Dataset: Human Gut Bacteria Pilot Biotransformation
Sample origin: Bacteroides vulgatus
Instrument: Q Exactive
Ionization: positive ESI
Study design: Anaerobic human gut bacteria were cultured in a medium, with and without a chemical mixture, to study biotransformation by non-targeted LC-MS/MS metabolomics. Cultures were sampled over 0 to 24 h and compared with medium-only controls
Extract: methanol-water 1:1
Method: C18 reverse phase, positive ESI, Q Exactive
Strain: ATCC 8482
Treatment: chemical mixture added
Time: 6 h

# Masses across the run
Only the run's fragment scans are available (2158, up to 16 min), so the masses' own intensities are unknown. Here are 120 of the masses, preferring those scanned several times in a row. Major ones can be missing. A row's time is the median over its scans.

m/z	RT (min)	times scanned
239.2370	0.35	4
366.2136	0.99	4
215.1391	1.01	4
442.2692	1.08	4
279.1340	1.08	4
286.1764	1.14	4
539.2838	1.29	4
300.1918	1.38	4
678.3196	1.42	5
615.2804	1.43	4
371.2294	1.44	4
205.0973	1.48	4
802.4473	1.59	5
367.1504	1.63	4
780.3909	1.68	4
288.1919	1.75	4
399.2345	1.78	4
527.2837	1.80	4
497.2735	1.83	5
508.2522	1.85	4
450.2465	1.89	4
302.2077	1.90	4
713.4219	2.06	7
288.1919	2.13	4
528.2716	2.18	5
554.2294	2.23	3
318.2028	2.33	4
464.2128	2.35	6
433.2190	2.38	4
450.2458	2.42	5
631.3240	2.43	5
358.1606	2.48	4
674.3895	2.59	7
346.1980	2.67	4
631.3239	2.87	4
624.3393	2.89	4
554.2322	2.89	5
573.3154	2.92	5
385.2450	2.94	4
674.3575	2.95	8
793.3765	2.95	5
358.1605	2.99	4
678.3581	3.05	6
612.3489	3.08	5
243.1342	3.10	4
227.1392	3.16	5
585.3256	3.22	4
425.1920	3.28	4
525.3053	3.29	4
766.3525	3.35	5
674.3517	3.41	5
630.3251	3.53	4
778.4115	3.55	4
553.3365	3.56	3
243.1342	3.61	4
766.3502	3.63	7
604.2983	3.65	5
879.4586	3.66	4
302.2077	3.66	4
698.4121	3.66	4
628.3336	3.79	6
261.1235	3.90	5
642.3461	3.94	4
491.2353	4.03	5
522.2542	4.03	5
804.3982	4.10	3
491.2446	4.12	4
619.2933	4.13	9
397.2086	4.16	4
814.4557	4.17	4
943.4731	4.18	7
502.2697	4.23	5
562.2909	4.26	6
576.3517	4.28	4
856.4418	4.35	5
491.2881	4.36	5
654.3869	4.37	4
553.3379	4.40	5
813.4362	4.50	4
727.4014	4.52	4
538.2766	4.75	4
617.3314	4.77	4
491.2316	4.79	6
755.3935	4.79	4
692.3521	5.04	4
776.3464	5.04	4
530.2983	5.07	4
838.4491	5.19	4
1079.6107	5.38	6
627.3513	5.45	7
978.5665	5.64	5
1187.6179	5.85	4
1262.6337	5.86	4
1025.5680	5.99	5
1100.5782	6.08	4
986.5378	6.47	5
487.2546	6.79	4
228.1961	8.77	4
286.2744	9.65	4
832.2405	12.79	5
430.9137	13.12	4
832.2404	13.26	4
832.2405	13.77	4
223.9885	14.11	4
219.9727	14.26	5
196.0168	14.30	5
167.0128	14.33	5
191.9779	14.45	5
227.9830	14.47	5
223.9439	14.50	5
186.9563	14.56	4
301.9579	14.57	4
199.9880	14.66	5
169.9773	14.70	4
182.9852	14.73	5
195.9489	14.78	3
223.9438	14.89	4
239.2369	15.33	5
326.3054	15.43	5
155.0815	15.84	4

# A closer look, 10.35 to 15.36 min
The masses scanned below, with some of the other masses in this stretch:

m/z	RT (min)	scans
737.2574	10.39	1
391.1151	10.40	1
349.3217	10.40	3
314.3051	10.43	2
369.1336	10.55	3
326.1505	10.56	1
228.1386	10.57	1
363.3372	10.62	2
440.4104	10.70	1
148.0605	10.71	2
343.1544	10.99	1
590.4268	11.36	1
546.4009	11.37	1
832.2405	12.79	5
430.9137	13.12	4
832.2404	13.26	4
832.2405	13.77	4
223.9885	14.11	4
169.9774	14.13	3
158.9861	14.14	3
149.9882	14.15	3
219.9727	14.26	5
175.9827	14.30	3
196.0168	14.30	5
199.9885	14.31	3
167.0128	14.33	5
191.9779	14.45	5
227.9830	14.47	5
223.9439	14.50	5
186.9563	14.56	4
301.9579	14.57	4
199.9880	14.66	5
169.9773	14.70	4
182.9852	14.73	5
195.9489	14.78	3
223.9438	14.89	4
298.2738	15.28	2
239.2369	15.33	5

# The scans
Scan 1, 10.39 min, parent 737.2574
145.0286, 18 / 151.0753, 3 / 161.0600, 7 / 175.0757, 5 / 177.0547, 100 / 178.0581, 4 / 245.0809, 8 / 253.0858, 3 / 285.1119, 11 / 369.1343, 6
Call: The ion is C42H41O12+.
Fragment ions: m/z 369.1343 C21H21O6+; m/z 285.1119 C17H17O4+; m/z 245.0809 C14H13O4+; m/z 177.0547 C10H9O3+; m/z 175.0757 C11H11O2+; m/z 161.0600 C10H9O2+; m/z 145.0286 C9H5O2+

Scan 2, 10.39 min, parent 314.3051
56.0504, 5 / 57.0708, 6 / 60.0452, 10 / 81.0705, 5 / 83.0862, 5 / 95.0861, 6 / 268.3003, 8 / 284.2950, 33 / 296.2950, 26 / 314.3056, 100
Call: The ion is C19H40NO2+.
Structure candidates for C19H39NO2 [M+H]+, most likely first: 10% 2-amino-1-hydroxynonadecan-3-one, CCCCCCCCCCCCCCCCC(=O)C(N)CO; 90% something else
Fragment ions: m/z 314.3056 precursor; m/z 296.2950 C19H38NO+ (loss of H2O); m/z 284.2950 C18H38NO+ (loss of CH2O); m/z 268.3003 C18H38N+ (loss of CH2O2); m/z 95.0861 C7H11+; m/z 83.0862 C6H11+; m/z 81.0705 C6H9+; m/z 60.0452 C2H6NO+; m/z 57.0708 C4H9+; m/z 56.0504 C3H6N+

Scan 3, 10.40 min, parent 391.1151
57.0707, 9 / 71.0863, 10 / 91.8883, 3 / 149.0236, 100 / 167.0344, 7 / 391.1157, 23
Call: Likely formula C21H20O6 ([M+Na]+, ion C21H20NaO6+).
Structure candidates for C21H20O6 [M+Na]+, most likely first: 18% curcumin, COc1cc(C=CC(=O)CC(=O)C=Cc2ccc(O)c(OC)c2)ccc1O; 82% something else
Fragment ions: m/z 391.1157 precursor; m/z 167.0344 C8H7O4+; m/z 149.0236 C8H5O3+; m/z 71.0863 C5H11+; m/z 57.0707 C4H9+

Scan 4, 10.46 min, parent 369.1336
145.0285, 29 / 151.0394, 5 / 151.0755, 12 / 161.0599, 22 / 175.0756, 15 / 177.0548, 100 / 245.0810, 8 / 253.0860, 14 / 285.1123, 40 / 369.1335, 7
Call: Level 2: curcumin | C21H20O6 | [M+H]+ | COc1cc(C=CC(=O)CC(=O)C=Cc2ccc(O)c(OC)c2)ccc1O The spectrum does not separate it from COc1cc(C=CC(=O)C=C(O)C=Cc2ccc(O)c(OC)c2)ccc1O.
Fragment ions: m/z 369.1335 precursor; m/z 285.1123 C17H17O4+ (loss of C4H4O2); m/z 253.0860 C16H13O3+ (loss of C5H8O3); m/z 245.0810 C14H13O4+ (loss of C7H8O2); m/z 177.0548 C10H9O3+ (loss of C11H12O3); m/z 175.0756 C11H11O2+ (loss of C10H10O4); m/z 161.0599 C10H9O2+; m/z 151.0755 C9H11O2+; m/z 151.0394 C8H7O3+; m/z 145.0285 C9H5O2+

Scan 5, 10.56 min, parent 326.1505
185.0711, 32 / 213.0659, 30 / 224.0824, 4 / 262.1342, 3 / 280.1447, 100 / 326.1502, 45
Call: Likely formula C18H19N3O3 ([M+H]+, ion C18H20N3O3+).
Structure candidates for C18H19N3O3 [M+H]+, most likely first: 5% CCC(C)C(NC(=O)c1cc2c(cn1)[nH]c1ccccc12)C(=O)O; 4% CC(C)CC(NC(=O)c1nccc2c1[nH]c1ccccc12)C(=O)O (in silico); 3% CC(C)CC(NC(=O)c1cc2c(cn1)[nH]c1ccccc12)C(=O)O; 88% something else
Fragment ions: m/z 326.1502 precursor; m/z 280.1447 C17H18N3O+ (loss of CH2O2); m/z 213.0659 C12H9N2O2+ (loss of C6H11NO); m/z 185.0711 C11H9N2O+ (loss of C7H11NO2)

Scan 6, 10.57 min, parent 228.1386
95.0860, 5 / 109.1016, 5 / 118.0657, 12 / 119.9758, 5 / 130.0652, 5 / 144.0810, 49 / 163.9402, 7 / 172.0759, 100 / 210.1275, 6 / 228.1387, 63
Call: The ion is C15H18NO+.
Fragment ions: m/z 228.1387 precursor; m/z 210.1275 C15H16N+ (loss of H2O); m/z 172.0759 C11H10NO+ (loss of C4H8); m/z 144.0810 C10H10N+ (loss of C5H8O); m/z 130.0652 C9H8N+ (loss of C6H10O); m/z 118.0657 C8H8N+ (loss of C7H10O); m/z 109.1016 C8H13+ (loss of C7H5NO); m/z 95.0860 C7H11+ (loss of C8H7NO)

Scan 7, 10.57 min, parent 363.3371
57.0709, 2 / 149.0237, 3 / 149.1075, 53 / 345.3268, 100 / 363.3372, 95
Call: Likely formula C23H42N2O ([M+H]+, ion C23H43N2O+).
Fragment ions: m/z 363.3372 precursor; m/z 345.3268 C23H41N2+ (loss of H2O); m/z 149.1075 C9H13N2+

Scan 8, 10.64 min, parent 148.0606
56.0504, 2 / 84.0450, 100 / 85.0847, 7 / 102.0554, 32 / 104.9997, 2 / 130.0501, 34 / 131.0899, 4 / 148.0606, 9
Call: Putatively glutamic acid (C5H9NO4, [M+H]+): NC(CCC(=O)O)C(=O)O.
Fragment ions: m/z 148.0606 precursor; m/z 130.0501 C5H8NO3+ (loss of H2O); m/z 102.0554 C4H8NO2+ (loss of CH2O2); m/z 84.0450 C4H6NO+ (loss of CH2O2 + H2O); m/z 56.0504 C3H6N+ (loss of C2H4O4)

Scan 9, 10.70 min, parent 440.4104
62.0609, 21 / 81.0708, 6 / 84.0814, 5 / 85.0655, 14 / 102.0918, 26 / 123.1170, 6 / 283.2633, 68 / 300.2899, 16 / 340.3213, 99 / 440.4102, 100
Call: Likely formula C27H53NO3 ([M+H]+, ion C27H54NO3+). Class: Fatty Acyls.
Structure candidates for C27H53NO3 [M+H]+, most likely first: 20% CCCCCCCCCCCCCCCC(=O)OCCN1C(C)(C)CC(O)CC1(C)C (in silico); 80% something else
Fragment ions: m/z 440.4102 precursor; m/z 340.3213 C21H42NO2+ (loss of C6H12O); m/z 300.2899 C18H38NO2+ (loss of C9H16O); m/z 283.2633 C18H35O2+ (loss of C9H19NO); m/z 123.1170 C9H15+; m/z 102.0918 C5H12NO+; m/z 85.0655 C5H9O+; m/z 84.0814 C5H10N+; m/z 81.0708 C6H9+; m/z 62.0609 C2H8NO+

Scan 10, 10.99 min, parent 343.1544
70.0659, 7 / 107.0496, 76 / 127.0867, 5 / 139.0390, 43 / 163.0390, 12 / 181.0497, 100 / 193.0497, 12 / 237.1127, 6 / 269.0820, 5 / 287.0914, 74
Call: The ion is C20H23O5+. Class: Linear 1,3-diarylpropanoids.
Fragment ions: m/z 287.0914 C16H15O5+ (loss of C4H8); m/z 269.0820 C16H13O4+ (loss of C4H10O); m/z 237.1127 C13H17O4+ (loss of C7H6O); m/z 193.0497 C10H9O4+ (loss of C10H14O); m/z 181.0497 C9H9O4+ (loss of C11H14O); m/z 163.0390 C9H7O3+ (loss of C11H16O2); m/z 139.0390 C7H7O3+; m/z 107.0496 C7H7O+

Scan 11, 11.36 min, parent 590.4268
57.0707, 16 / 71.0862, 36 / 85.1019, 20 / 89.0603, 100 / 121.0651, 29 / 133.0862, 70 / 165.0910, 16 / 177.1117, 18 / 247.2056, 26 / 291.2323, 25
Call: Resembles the [M+NH4]+ spectrum of Nonoxynol-9 (CCCCCCCCCc1ccc(OCCOCCOCCOCCOCCOCCOCCOCCOCCO)cc1, m/z 634.4525); the precursor differs by -C2H4O. Likely C31H56O9, observed as [M+NH4]+. The scaffold is a hypothesis.
Fragment ions: m/z 291.2323 C19H31O2+; m/z 247.2056 C17H27O+; m/z 165.0910 C10H13O2+; m/z 121.0651 C8H9O+; m/z 85.1019 C6H13+; m/z 71.0862 C5H11+; m/z 57.0707 C4H9+

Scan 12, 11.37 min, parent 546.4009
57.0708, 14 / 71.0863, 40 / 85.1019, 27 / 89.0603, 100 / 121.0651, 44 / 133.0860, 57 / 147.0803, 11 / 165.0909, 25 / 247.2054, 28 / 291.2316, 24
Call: Likely formula C29H52O8 ([M+NH4]+, ion C29H56NO8+).
Structure candidates for C29H52O8 [M+NH4]+, most likely first: 49% CCCCCCCCCc1ccc(OCCOCCOCCOCCOCCOCCOCCO)cc1; 6% CCCCCCC(C)(C)c1ccc(OCCOCCOCCOCCOCCOCCOCCO)cc1; 5% CCC(C)CCC(CC)c1ccc(OCCOCCOCCOCCOCCOCCOCCO)cc1; 3% CC(C)CCCCCCc1ccc(OCCOCCOCCOCCOCCOCCOCCO)cc1; 37% something else
Fragment ions: m/z 291.2316 C19H31O2+; m/z 247.2054 C17H27O+; m/z 165.0909 C10H13O2+; m/z 147.0803 C10H11O+; m/z 121.0651 C8H9O+; m/z 85.1019 C6H13+; m/z 71.0863 C5H11+; m/z 57.0708 C4H9+

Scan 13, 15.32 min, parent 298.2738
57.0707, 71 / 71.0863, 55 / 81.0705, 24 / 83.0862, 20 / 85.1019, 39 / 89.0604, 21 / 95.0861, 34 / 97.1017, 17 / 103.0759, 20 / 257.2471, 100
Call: The ion is C18H36NO2+.
Fragment ions: m/z 257.2471 C16H33O2+ (loss of C2H3N); m/z 103.0759 C5H11O2+ (loss of C13H25N); m/z 97.1017 C7H13+; m/z 95.0861 C7H11+; m/z 85.1019 C6H13+; m/z 83.0862 C6H11+; m/z 81.0705 C6H9+; m/z 71.0863 C5H11+; m/z 57.0707 C4H9+

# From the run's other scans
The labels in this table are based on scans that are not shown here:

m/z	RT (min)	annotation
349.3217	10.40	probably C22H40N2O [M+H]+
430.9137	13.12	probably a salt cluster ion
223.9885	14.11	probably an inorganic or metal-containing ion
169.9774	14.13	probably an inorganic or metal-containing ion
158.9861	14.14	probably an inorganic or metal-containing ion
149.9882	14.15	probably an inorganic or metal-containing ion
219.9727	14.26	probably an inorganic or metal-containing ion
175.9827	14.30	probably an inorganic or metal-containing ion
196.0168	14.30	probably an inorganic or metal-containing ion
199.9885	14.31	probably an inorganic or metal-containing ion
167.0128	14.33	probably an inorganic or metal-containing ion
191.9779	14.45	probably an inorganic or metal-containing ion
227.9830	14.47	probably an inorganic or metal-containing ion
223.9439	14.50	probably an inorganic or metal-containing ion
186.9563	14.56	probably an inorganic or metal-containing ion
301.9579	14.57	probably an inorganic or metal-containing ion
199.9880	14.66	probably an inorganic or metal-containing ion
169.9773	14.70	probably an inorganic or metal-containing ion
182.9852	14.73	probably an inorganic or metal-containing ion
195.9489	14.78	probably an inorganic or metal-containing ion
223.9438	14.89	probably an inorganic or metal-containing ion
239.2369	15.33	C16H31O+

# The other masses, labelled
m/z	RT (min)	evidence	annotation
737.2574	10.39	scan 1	C42H41O12+
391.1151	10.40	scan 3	probably C21H20O6 [M+Na]+
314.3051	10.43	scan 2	C19H40NO2+
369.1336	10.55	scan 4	putatively curcumin or an isomer, C21H20O6 [M+H]+
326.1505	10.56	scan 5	probably C18H19N3O3 [M+H]+
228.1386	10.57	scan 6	C15H18NO+
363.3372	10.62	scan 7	probably C23H42N2O [M+H]+
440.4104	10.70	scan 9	probably C27H53NO3 [M+H]+
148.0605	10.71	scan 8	putatively glutamic acid, C5H9NO4 [M+H]+
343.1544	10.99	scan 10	C20H23O5+
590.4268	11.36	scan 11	probably C31H56O9 [M+NH4]+, in a PEG-type series, so probably a contaminant
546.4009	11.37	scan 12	probably C29H52O8 [M+NH4]+, in a PEG-type series, so probably a contaminant
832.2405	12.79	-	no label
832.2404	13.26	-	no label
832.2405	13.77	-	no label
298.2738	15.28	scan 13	C18H36NO2+